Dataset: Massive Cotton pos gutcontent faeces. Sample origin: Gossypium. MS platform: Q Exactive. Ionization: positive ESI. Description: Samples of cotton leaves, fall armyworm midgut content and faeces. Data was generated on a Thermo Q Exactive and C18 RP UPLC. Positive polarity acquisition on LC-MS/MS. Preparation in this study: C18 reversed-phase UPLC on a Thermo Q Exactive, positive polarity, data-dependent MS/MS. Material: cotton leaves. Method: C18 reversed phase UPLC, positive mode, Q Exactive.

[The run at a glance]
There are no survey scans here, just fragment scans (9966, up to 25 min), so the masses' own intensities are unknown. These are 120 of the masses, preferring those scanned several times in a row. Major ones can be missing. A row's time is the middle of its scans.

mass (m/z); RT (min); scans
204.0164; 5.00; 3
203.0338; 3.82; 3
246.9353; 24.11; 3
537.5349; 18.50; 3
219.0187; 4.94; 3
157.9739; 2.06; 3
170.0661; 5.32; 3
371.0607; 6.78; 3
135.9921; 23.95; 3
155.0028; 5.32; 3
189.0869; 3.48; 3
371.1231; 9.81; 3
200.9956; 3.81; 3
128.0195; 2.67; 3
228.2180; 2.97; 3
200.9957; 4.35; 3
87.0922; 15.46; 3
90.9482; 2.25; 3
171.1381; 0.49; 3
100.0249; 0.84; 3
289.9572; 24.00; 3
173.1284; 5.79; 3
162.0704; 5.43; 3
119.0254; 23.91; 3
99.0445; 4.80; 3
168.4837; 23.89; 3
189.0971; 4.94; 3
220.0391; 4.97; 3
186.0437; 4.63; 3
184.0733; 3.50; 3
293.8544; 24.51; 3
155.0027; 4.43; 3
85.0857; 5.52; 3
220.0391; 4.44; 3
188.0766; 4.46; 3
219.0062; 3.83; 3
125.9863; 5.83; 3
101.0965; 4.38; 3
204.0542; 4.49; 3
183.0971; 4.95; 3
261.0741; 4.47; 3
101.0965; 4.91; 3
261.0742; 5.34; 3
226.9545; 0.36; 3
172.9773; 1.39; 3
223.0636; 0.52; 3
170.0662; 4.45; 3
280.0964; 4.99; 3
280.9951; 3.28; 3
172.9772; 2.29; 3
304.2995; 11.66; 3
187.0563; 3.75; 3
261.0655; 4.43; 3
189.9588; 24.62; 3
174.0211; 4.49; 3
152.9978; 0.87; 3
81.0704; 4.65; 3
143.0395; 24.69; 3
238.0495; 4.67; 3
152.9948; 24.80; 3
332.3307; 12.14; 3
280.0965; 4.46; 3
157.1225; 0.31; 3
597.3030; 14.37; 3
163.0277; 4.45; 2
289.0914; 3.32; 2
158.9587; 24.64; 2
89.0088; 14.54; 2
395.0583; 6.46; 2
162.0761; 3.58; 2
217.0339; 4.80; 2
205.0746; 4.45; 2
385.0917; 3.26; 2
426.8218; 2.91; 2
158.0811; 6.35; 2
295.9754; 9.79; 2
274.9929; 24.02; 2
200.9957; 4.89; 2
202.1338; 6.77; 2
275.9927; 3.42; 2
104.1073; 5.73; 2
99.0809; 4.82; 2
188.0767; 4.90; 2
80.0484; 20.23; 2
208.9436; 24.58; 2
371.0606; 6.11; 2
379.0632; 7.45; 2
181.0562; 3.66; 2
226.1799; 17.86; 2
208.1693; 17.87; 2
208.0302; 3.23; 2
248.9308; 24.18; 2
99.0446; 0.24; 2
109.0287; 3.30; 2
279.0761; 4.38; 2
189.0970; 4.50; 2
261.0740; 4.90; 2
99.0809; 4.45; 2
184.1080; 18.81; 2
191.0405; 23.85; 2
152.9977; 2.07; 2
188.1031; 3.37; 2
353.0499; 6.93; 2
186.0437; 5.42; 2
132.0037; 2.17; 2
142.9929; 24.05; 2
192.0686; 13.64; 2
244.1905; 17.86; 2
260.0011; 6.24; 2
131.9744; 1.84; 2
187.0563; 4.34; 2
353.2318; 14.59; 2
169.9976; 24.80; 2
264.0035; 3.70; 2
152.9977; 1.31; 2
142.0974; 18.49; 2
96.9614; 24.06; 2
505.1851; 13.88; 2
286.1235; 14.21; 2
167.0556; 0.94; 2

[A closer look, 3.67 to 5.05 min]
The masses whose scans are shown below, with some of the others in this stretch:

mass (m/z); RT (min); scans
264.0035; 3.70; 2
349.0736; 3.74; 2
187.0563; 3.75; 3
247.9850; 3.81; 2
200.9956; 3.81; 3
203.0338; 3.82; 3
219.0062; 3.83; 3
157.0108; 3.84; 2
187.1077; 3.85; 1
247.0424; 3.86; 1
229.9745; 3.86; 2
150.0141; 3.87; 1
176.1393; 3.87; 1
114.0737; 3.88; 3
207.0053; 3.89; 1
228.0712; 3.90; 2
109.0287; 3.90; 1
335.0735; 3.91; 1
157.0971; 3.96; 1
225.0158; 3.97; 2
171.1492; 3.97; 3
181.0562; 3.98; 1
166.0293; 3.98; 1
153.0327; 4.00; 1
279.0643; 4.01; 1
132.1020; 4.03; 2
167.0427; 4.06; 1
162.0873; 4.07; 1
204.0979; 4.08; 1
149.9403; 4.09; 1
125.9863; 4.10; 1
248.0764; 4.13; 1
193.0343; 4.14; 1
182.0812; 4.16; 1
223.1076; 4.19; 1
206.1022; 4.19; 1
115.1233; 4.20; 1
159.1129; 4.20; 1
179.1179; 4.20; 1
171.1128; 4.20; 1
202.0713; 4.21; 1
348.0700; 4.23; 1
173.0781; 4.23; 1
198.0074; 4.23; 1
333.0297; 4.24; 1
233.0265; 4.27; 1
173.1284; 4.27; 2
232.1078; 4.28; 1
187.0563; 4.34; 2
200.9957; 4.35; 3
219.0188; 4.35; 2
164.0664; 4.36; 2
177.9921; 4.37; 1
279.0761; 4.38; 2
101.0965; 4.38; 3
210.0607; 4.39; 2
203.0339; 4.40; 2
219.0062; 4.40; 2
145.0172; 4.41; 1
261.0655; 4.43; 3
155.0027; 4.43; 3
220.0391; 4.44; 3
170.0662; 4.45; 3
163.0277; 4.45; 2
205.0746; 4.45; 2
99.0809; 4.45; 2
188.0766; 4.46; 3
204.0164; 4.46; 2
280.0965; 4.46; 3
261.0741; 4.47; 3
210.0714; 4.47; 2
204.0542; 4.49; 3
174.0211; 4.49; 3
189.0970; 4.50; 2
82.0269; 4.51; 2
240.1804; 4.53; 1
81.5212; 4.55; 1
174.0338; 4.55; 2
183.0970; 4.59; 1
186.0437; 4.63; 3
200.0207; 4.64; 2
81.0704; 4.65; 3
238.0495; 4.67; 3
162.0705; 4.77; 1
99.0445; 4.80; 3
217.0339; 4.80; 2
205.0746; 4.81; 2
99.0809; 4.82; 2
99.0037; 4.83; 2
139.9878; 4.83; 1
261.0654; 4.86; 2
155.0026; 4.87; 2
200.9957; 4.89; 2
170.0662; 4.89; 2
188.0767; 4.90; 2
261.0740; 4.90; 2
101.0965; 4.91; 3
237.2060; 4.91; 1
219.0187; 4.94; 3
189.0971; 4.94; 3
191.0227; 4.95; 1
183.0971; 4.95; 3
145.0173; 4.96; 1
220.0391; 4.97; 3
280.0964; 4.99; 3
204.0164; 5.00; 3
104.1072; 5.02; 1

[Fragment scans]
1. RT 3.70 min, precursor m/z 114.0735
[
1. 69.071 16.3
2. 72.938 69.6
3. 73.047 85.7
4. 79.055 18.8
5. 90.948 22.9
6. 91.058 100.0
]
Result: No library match. No formula scored well.

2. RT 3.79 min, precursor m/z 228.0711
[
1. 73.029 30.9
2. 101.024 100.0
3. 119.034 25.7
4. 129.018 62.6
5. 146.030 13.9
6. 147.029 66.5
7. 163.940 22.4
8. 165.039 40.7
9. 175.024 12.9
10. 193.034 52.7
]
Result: Likely formula C6H10O8 ([M+NH4]+, ion C6H14NO8+).
Possible structures for C6H10O8 [M+NH4]+ (probability): 14% 5-formyloxy-2,3,4,5-tetrahydroxypentanoic acid, O=COC(O)C(O)C(O)C(O)C(=O)O; 5% Mucic acid, O=C(O)C(O)C(O)C(O)C(O)C(=O)O; 81% not listed
Peak formulas, by exact mass: 73.029: C3H5O2+; 101.024: C4H5O3+; 119.034: C4H7O4+; 129.018: C5H5O4+; 147.029: C5H7O5+; 165.039: C5H9O6+ (CH5NO2 lost); 175.024: C6H7O6+ (2 H2O + NH3 lost); 193.034: C6H9O7+ (H2O + NH3 lost)

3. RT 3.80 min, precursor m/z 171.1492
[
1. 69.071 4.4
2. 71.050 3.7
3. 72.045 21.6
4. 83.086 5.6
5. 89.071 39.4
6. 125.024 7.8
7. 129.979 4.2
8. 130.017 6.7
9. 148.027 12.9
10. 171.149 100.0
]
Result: Likely formula C9H18N2O ([M+H]+, ion C9H19N2O+).
Possible structures for C9H18N2O [M+H]+ (probability): 11% 3-Cyclohexyl-1,1-dimethylurea, CN(C)C(=O)NC1CCCCC1; 89% not listed
Peak formulas, by exact mass: 69.071: C5H9+; 71.050: C4H7O+; 72.045: C3H6NO+ (C6H13N lost); 83.086: C6H11+ (C3H8N2O lost); 89.071: C3H9N2O+ (C6H10 lost); 171.149: C9H19N2O+ (precursor)

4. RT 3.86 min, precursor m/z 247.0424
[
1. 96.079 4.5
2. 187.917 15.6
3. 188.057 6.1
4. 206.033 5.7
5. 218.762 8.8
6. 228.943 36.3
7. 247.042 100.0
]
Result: Ion formula C7H12NaO8+; adduct and structure open. Another ion of the same compound would help confirm this.

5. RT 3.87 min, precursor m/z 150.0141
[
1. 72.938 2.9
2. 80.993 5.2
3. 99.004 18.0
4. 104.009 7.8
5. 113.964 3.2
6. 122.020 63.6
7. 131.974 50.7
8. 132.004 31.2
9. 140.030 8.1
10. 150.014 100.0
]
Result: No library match. No formula scored well. Losses from the precursor: H2O to 132.004, CO to 122.020, CH2O2 to 104.009.

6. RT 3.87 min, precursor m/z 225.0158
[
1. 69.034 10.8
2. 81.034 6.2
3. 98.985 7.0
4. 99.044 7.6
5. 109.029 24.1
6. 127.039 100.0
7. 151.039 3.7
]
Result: Ion formula C6H10O7P+; adduct and structure open.
Peak formulas, by exact mass: 69.034: C4H5O+; 81.034: C5H5O+; 98.985: H4O4P+; 99.044: C5H7O2+; 109.029: C6H5O2+; 127.039: C6H7O3+ (H3PO4 lost)

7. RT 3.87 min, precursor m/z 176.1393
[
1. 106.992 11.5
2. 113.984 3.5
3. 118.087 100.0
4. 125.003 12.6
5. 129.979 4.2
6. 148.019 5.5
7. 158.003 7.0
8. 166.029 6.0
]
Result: Ion formula C7H18N3O2+; adduct and structure open. Another ion of the same compound would help confirm this.
Peak formulas, by exact mass: 118.087: C5H12NO2+ (C2H6N2 lost)

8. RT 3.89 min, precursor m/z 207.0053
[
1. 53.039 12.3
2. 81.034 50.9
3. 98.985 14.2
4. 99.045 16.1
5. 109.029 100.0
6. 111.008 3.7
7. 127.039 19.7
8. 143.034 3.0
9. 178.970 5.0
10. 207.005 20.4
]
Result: Ion formula C6H8O6P+; adduct and structure open.
Peak formulas, by exact mass: 53.039: C4H5+; 81.034: C5H5O+; 98.985: H4O4P+; 99.045: C5H7O2+; 109.029: C6H5O2+ (H3PO4 lost); 127.039: C6H7O3+ (HPO3 lost); 207.005: C6H8O6P+ (precursor)

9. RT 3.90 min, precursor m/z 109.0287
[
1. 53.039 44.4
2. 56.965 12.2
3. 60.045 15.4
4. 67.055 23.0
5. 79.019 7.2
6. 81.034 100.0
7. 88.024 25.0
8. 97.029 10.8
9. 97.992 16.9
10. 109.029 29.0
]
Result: Ion formula C6H5O2+; adduct and structure open. May be an in-source fragment.
Peak formulas, by exact mass: 53.039: C4H5+ (C2O2 lost); 79.019: C5H3O+ (CH2O lost); 81.034: C5H5O+ (CO lost); 109.029: C6H5O2+ (precursor)

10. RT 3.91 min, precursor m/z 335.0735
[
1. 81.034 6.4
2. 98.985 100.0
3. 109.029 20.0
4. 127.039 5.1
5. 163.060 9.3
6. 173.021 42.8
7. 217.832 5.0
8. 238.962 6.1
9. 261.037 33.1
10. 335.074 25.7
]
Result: Likely formula C9H19O11P ([M+H]+, ion C9H20O11P+). Likely class: Glycerophospholipids.
Possible structures for C9H19O11P [M+H]+ (probability): 39% Glycerylphosphoinositol, O=P(O)(OCC(O)CO)OC1C(O)C(O)C(O)C(O)C1O; 4% O=P(O)(OCC(O)CO)OC1OC(CO)C(O)C(O)C1O; 3% O=P(O)(OC(CO)CO)OC1C(O)C(O)C(O)C(O)C1O (in silico); 54% not listed
Peak formulas, by exact mass: 81.034: C5H5O+; 98.985: H4O4P+; 109.029: C6H5O2+; 127.039: C6H7O3+; 163.060: C6H11O5+; 173.021: C3H10O6P+; 335.074: C9H20O11P+ (precursor)

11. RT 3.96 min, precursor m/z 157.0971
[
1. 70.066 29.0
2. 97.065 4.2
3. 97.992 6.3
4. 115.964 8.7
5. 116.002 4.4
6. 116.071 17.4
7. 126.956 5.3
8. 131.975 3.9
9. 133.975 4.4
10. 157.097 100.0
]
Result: Ion formula C7H13N2O2+; adduct and structure open.
Peak formulas, by exact mass: 70.066: C4H8N+ (C3H5NO2 lost); 97.065: C6H9O+ (CH4N2O lost); 116.071: C5H10NO2+ (C2H3N lost); 157.097: C7H13N2O2+ (precursor)

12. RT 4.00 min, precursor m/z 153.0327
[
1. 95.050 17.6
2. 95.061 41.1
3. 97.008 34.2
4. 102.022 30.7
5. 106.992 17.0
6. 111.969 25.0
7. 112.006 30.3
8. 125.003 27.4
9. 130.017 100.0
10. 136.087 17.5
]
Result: Likely metal adduct ion.

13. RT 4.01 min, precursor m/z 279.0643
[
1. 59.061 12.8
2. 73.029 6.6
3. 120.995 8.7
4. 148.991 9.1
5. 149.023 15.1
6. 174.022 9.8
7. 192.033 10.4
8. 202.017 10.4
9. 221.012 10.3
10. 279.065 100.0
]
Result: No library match. Tentative formulas, best first: C9H15N2O6S+ 0.75; C12H12ClN4O2+ 0.23. If right, neutral C9H14N2O6S, [M+H]+. Under C9H15N2O6S+: peaks explained: 221.012 C7H9O6S+, 202.017 C7H8NO4S+, 192.033 C6H10NO4S+, 174.022 C6H8NO3S+, 149.023 C8H5O3+, 148.991 C4H5O4S+, 120.995 C3H5O3S+, 73.029 C3H5O2+, 59.061 C2H7N2+.

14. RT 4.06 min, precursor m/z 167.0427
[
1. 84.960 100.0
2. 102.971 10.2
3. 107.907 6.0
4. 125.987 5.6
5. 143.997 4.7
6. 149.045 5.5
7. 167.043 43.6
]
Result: Ion formula C5H8N2NaO3+; adduct and structure open. Another ion of the same compound would help confirm this. Much of the strong signal is not assigned to this ion.

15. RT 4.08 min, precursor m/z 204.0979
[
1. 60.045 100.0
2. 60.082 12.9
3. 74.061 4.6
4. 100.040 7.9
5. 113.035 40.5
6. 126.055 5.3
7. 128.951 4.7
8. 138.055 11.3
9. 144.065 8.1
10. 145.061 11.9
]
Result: Ion formula C7H14N3O4+; adduct and structure open.
Peak formulas, by exact mass: 60.045: C2H6NO+; 60.082: C3H10N+; 74.061: C3H8NO+; 100.040: C4H6NO2+; 113.035: C4H5N2O2+ (C3H9NO2 lost); 126.055: C6H8NO2+ (CH6N2O2 lost); 144.065: C6H10NO3+ (CH4N2O lost); 145.061: C5H9N2O3+ (C2H5NO lost)

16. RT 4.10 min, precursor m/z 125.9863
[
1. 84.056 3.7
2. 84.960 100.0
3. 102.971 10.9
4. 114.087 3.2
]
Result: Likely inorganic or metal-containing ion.

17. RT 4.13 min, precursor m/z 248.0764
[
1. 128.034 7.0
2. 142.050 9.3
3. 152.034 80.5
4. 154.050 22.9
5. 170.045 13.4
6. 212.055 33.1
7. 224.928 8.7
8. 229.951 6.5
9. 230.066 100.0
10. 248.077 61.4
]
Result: Likely formula C9H13NO7 ([M+H]+, ion C9H14NO7+).
Possible structures for C9H13NO7 [M+H]+ (probability): 12% CC(=O)NC1C2OCC(C(=O)O)(O2)C(O)C1O; 7% 3-acetamido-3,5-dideoxy-lyxo-hept-6-ulopyranosuronic acid, CC(=O)NC1C(O)CC(O)(C(=O)O)OC1C=O; 81% not listed
Peak formulas, by exact mass: 128.034: C5H6NO3+; 142.050: C6H8NO3+; 152.034: C7H6NO3+; 154.050: C7H8NO3+ (C2H6O4 lost); 170.045: C7H8NO4+ (C2H6O3 lost); 212.055: C9H10NO5+ (2 H2O lost); 230.066: C9H12NO6+ (H2O lost); 248.077: C9H14NO7+ (precursor)

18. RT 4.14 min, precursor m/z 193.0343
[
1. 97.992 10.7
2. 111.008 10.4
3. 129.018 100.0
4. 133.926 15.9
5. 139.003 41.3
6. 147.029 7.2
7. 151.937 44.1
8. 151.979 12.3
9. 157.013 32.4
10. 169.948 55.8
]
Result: Ion formula C6H9O7+; adduct and structure open. Another ion of the same compound would help confirm this.
Peak formulas, by exact mass: 111.008: C5H3O3+; 129.018: C5H5O4+ (CH2O2 + H2O lost); 147.029: C5H7O5+ (CH2O2 lost); 157.013: C6H5O5+ (2 H2O lost)

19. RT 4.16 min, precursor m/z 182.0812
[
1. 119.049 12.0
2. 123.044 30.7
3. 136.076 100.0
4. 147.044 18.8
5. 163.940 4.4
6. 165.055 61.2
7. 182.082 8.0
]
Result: Neutral formula C9H11NO3 ([M+H]+); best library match Tyrosine, SMILES NC(Cc1ccc(O)cc1)C(=O)O. Belongs to Organic acids and derivatives / Carboxylic acids and derivatives.
Peak formulas, by exact mass: 119.049: C8H7O+ (CH5NO2 lost); 123.044: C7H7O2+ (C2H5NO lost); 136.076: C8H10NO+ (CH2O2 lost); 147.044: C9H7O2+ (H2O + NH3 lost); 165.055: C9H9O3+ (NH3 lost); 182.082: C9H12NO3+ (precursor)

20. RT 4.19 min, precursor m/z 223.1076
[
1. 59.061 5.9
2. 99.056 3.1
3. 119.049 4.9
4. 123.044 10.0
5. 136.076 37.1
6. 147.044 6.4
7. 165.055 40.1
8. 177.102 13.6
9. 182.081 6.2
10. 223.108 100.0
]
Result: Likely formula C11H14N2O3 ([M+H]+, ion C11H15N2O3+). Likely class: Carboxylic acids and derivatives.
Possible structures for C11H14N2O3 [M+H]+ (probability): 11% CC(=N)NC(Cc1ccc(O)cc1)C(=O)O (in silico); 89% not listed
Peak formulas, by exact mass: 59.061: C2H7N2+; 99.056: C4H7N2O+; 119.049: C8H7O+; 123.044: C7H7O2+; 136.076: C8H10NO+ (C3H5NO2 lost); 147.044: C9H7O2+ (C2H8N2O lost); 165.055: C9H9O3+ (C2H6N2 lost); 177.102: C10H13N2O+ (CH2O2 lost); 182.081: C9H12NO3+ (C2H3N lost); 223.108: C11H15N2O3+ (precursor)

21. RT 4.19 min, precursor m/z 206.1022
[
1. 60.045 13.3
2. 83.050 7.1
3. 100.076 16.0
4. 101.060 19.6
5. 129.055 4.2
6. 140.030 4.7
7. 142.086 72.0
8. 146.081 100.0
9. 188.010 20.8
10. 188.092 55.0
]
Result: Ion formula C8H16NO5+; adduct and structure open. Likely class: Carboxylic acids and derivatives.
Peak formulas, by exact mass: 60.045: C2H6NO+; 83.050: C5H7O+; 100.076: C5H10NO+; 101.060: C5H9O2+; 129.055: C6H9O3+ (C2H7NO2 lost); 142.086: C7H12NO2+ (CH2O2 + H2O lost); 146.081: C6H12NO3+ (C2H4O2 lost); 188.092: C8H14NO4+ (H2O lost)

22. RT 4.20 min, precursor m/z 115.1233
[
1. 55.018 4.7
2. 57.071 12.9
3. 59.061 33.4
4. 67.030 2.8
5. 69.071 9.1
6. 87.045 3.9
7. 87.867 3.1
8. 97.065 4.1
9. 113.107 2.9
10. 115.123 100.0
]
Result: Tentative composition C6H15N2+.
Possible structures for C6H14N2 [M+H]+ (probability): 15% 1-N'-tert-butylethene-1,1-diamine, C=C(N)NC(C)(C)C; 6% 1-tert-butyldiazetidine, CC(C)(C)N1CCN1; 5% N'-tert-butylethanimidamide, CC(N)=NC(C)(C)C; 74% not listed
Peak formulas, by exact mass: 57.071: C4H9+ (C2H6N2 lost); 59.061: C2H7N2+ (C4H8 lost); 69.071: C5H9+ (CH6N2 lost); 115.123: C6H15N2+ (precursor)

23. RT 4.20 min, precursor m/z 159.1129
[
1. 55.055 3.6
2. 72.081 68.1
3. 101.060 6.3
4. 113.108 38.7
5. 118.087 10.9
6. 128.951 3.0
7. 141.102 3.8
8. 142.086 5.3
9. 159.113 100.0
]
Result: Likely formula C7H14N2O2 ([M+H]+, ion C7H15N2O2+). Likely class: Carboxylic acids and derivatives.
Possible structures for C7H14N2O2 [M+H]+ (probability): 16% CC(=N)NC(C(=O)O)C(C)C (in silico); 84% not listed
Peak formulas, by exact mass: 55.055: C4H7+; 72.081: C4H10N+ (C3H5NO2 lost); 101.060: C5H9O2+ (C2H6N2 lost); 113.108: C6H13N2+ (CH2O2 lost); 118.087: C5H12NO2+ (C2H3N lost); 141.102: C7H13N2O+ (H2O lost); 142.086: C7H12NO2+ (NH3 lost); 159.113: C7H15N2O2+ (precursor)

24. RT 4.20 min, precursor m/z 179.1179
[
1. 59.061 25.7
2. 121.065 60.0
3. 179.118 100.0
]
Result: Ion formula C10H15N2O+; adduct and structure open.
Peak formulas, by exact mass: 59.061: C2H7N2+; 121.065: C8H9O+ (C2H6N2 lost); 179.118: C10H15N2O+ (precursor)

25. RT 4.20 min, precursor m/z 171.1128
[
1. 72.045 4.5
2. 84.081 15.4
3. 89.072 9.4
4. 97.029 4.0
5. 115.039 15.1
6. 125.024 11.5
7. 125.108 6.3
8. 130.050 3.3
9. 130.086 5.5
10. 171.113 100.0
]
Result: Ion formula C8H15N2O2+; adduct and structure open.
Peak formulas, by exact mass: 72.045: C3H6NO+ (C5H9NO lost); 84.081: C5H10N+ (C3H5NO2 lost); 89.072: C3H9N2O+ (C5H6O lost); 97.029: C5H5O2+ (C3H10N2 lost); 125.108: C7H13N2+ (CH2O2 lost); 130.086: C6H12NO2+ (C2H3N lost); 171.113: C8H15N2O2+ (precursor)

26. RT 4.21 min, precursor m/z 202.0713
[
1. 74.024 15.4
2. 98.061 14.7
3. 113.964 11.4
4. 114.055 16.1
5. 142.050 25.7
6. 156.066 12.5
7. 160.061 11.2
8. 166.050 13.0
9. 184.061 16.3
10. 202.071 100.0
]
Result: Likely formula C8H11NO5 ([M+H]+, ion C8H12NO5+).
Possible structures (probability): 9% CC(=O)NC1=CC(O)C(CO)OC1=O as [M+H]+; 5% Leptosphaerin, CC(=O)NC1=CC(C(O)CO)OC1=O as [M+H]+; 4% CC(=O)NC1C(=O)OC(CO)C(O)C1O as [M+H-H2O]+; 82% not listed
Peak formulas, by exact mass: 74.024: C2H4NO2+; 98.061: C5H8NO+; 114.055: C5H8NO2+ (C3H4O3 lost); 142.050: C6H8NO3+ (C2H4O2 lost); 156.066: C7H10NO3+ (CH2O2 lost); 160.061: C6H10NO4+ (C2H2O lost); 166.050: C8H8NO3+ (2 H2O lost); 184.061: C8H10NO4+ (H2O lost); 202.071: C8H12NO5+ (precursor)

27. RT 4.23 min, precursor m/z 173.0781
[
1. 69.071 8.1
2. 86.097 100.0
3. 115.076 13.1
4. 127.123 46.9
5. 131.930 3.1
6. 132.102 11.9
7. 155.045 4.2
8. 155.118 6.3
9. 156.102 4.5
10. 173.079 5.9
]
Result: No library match. No formula scored well.

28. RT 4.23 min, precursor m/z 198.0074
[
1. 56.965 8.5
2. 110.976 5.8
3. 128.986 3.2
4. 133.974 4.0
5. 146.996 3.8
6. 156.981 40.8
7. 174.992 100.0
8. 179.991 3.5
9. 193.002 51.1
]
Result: Reads as calcium adduct ion (CaC6H8NO4+).

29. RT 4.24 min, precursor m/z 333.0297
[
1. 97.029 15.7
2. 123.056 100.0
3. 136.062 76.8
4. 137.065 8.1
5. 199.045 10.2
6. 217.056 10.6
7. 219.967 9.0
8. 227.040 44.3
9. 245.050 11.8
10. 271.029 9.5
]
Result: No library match. No formula scored well. Fragments with one fitting formula: 123.056 C6H7N2O+, 97.029 C5H5O2+.

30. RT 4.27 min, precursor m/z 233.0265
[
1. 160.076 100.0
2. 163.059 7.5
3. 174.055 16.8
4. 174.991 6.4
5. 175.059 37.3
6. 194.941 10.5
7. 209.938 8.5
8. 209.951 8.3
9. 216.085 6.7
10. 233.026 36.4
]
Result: Tentative composition C6H10NaO8+. The call may need more than this one scan. Much of the strong signal is not assigned to this ion.

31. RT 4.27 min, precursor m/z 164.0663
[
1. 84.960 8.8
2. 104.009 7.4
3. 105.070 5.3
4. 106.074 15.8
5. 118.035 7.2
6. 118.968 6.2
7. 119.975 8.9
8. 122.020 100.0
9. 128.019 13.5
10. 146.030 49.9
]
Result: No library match. No formula scored well. Losses from the precursor: C3H6 to 122.020. Fragments with one fitting formula: 105.070 C8H9+.

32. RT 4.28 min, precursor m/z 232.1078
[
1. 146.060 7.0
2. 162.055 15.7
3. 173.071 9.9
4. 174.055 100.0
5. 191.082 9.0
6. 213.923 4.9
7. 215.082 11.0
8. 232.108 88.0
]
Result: Ion formula C12H14N3O2+; adduct and structure open.
Peak formulas, by exact mass: 146.060: C9H8NO+ (C3H6N2O lost); 162.055: C9H8NO2+ (C3H6N2 lost); 173.071: C10H9N2O+ (C2H5NO lost); 174.055: C10H8NO2+ (C2H6N2 lost); 191.082: C10H11N2O2+ (C2H3N lost); 215.082: C12H11N2O2+ (NH3 lost); 232.108: C12H14N3O2+ (precursor)

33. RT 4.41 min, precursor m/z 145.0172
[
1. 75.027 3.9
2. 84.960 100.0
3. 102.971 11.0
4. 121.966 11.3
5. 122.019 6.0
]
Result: Likely inorganic or metal-containing ion.

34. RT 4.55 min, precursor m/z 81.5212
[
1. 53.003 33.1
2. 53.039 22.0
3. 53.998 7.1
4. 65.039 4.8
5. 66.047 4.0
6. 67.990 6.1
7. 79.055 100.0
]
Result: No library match. No formula scored well.

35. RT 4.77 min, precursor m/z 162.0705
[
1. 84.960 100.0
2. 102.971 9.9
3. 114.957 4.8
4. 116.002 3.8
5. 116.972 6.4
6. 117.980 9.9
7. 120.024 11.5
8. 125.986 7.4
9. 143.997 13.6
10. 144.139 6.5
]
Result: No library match. No formula scored well. Losses from the precursor: C3H6 to 120.024.

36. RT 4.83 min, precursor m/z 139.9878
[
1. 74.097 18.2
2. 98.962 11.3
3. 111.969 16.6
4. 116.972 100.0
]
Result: Likely inorganic or metal-containing ion.

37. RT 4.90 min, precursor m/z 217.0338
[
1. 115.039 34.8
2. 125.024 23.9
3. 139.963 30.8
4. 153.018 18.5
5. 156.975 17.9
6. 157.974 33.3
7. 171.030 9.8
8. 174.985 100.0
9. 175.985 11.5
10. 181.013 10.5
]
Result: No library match. No formula scored well. Losses from the precursor: 2 H2O to 181.013, CH2O2 + H2O to 153.018. Fragments with one fitting formula: 171.030 C7H7O5+, 125.024 C6H5O3+, 115.039 C5H7O3+.

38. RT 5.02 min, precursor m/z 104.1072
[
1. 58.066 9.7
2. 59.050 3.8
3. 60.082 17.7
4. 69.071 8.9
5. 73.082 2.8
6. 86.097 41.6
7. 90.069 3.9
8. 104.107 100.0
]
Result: Ion formula C5H14NO+; adduct and structure open.
Peak formulas, by exact mass: 58.066: C3H8N+ (C2H6O lost); 59.050: C3H7O+ (C2H7N lost); 60.082: C3H10N+ (C2H4O lost); 69.071: C5H9+ (H2O + NH3 lost); 86.097: C5H12N+ (H2O lost); 104.107: C5H14NO+ (precursor)

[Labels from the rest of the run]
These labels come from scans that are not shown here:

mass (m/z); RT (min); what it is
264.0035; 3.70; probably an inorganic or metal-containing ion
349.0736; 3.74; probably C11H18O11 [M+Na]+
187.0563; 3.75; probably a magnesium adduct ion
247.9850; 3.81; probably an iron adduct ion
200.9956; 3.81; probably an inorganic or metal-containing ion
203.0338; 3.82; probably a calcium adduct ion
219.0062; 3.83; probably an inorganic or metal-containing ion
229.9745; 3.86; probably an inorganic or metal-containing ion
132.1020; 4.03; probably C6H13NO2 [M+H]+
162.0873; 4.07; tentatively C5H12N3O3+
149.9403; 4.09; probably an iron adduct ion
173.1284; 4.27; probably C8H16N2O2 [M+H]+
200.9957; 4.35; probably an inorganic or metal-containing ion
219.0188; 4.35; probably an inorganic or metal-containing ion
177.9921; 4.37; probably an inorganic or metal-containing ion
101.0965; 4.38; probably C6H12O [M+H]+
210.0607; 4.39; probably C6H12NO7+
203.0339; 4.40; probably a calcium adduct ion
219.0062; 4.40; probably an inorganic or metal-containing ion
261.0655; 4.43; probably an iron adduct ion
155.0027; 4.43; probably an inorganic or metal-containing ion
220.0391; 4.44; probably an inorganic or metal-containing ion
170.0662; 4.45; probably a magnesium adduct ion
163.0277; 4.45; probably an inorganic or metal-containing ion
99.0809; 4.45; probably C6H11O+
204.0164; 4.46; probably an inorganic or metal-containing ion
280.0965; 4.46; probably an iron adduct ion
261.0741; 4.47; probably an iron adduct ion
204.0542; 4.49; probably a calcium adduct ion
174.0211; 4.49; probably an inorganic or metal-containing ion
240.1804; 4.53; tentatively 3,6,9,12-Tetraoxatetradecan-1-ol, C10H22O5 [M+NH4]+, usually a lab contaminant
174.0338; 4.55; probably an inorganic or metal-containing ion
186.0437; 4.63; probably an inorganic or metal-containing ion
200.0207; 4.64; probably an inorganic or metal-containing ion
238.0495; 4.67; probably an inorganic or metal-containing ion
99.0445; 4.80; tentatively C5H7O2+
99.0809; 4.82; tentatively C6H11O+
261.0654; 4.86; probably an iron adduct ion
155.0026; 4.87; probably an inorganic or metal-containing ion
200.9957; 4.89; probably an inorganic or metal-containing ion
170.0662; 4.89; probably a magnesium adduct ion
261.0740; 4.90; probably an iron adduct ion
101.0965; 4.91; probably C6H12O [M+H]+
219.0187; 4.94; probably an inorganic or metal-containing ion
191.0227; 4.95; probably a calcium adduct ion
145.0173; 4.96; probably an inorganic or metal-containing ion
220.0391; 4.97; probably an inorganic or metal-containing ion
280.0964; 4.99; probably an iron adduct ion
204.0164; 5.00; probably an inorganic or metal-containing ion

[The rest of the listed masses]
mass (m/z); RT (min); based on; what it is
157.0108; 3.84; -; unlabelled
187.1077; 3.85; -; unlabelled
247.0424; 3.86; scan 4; probably C7H12NaO8+
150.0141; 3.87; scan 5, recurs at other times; unlabelled (perhaps background, or a peak's tail)
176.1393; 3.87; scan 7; probably C7H18N3O2+
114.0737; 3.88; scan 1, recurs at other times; unlabelled (perhaps background, or a peak's tail)
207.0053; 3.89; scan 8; C6H8O6P+
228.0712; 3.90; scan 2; probably C6H10O8 [M+NH4]+
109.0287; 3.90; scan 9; probably C6H5O2+
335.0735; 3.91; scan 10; probably C9H19O11P [M+H]+
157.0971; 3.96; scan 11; C7H13N2O2+
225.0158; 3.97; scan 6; C6H10O7P+
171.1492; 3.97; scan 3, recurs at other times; probably C9H18N2O [M+H]+ (perhaps background, or a peak's tail)
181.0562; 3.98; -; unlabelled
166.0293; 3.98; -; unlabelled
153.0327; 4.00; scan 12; probably a metal adduct ion
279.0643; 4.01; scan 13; unlabelled
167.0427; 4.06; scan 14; probably C5H8N2NaO3+ (the spectrum may be mixed)
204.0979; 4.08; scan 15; C7H14N3O4+
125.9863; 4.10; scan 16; probably an inorganic or metal-containing ion
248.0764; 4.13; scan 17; probably C9H13NO7 [M+H]+
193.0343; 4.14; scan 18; probably C6H9O7+
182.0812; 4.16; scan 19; putatively Tyrosine, C9H11NO3 [M+H]+
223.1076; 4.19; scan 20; probably C11H14N2O3 [M+H]+
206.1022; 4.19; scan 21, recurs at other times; C8H16NO5+ (perhaps background, or a peak's tail)
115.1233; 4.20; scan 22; tentatively C6H15N2+
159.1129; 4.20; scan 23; probably C7H14N2O2 [M+H]+
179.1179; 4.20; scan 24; C10H15N2O+
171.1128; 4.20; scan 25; C8H15N2O2+
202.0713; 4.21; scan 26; probably C8H11NO5 [M+H]+
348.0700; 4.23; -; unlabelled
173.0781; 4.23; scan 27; unlabelled
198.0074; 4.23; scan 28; probably a calcium adduct ion
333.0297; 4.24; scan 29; unlabelled
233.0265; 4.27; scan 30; tentatively C6H10NaO8+ (the spectrum may be mixed)
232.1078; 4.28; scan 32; C12H14N3O2+
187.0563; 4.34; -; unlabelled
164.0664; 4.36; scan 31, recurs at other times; unlabelled (perhaps background, or a peak's tail)
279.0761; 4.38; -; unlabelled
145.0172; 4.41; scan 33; probably an inorganic or metal-containing ion
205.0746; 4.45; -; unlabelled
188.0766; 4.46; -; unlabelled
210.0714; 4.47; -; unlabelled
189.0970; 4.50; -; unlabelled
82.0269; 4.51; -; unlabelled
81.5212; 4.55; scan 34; unlabelled
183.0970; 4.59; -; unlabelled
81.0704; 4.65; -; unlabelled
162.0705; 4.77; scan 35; unlabelled
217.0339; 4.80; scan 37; unlabelled
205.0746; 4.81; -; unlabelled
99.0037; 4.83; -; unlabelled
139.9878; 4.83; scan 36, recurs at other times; probably an inorganic or metal-containing ion (perhaps background, or a peak's tail)
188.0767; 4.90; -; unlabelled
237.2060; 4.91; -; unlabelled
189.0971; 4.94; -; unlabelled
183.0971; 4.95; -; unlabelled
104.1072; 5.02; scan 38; C5H14NO+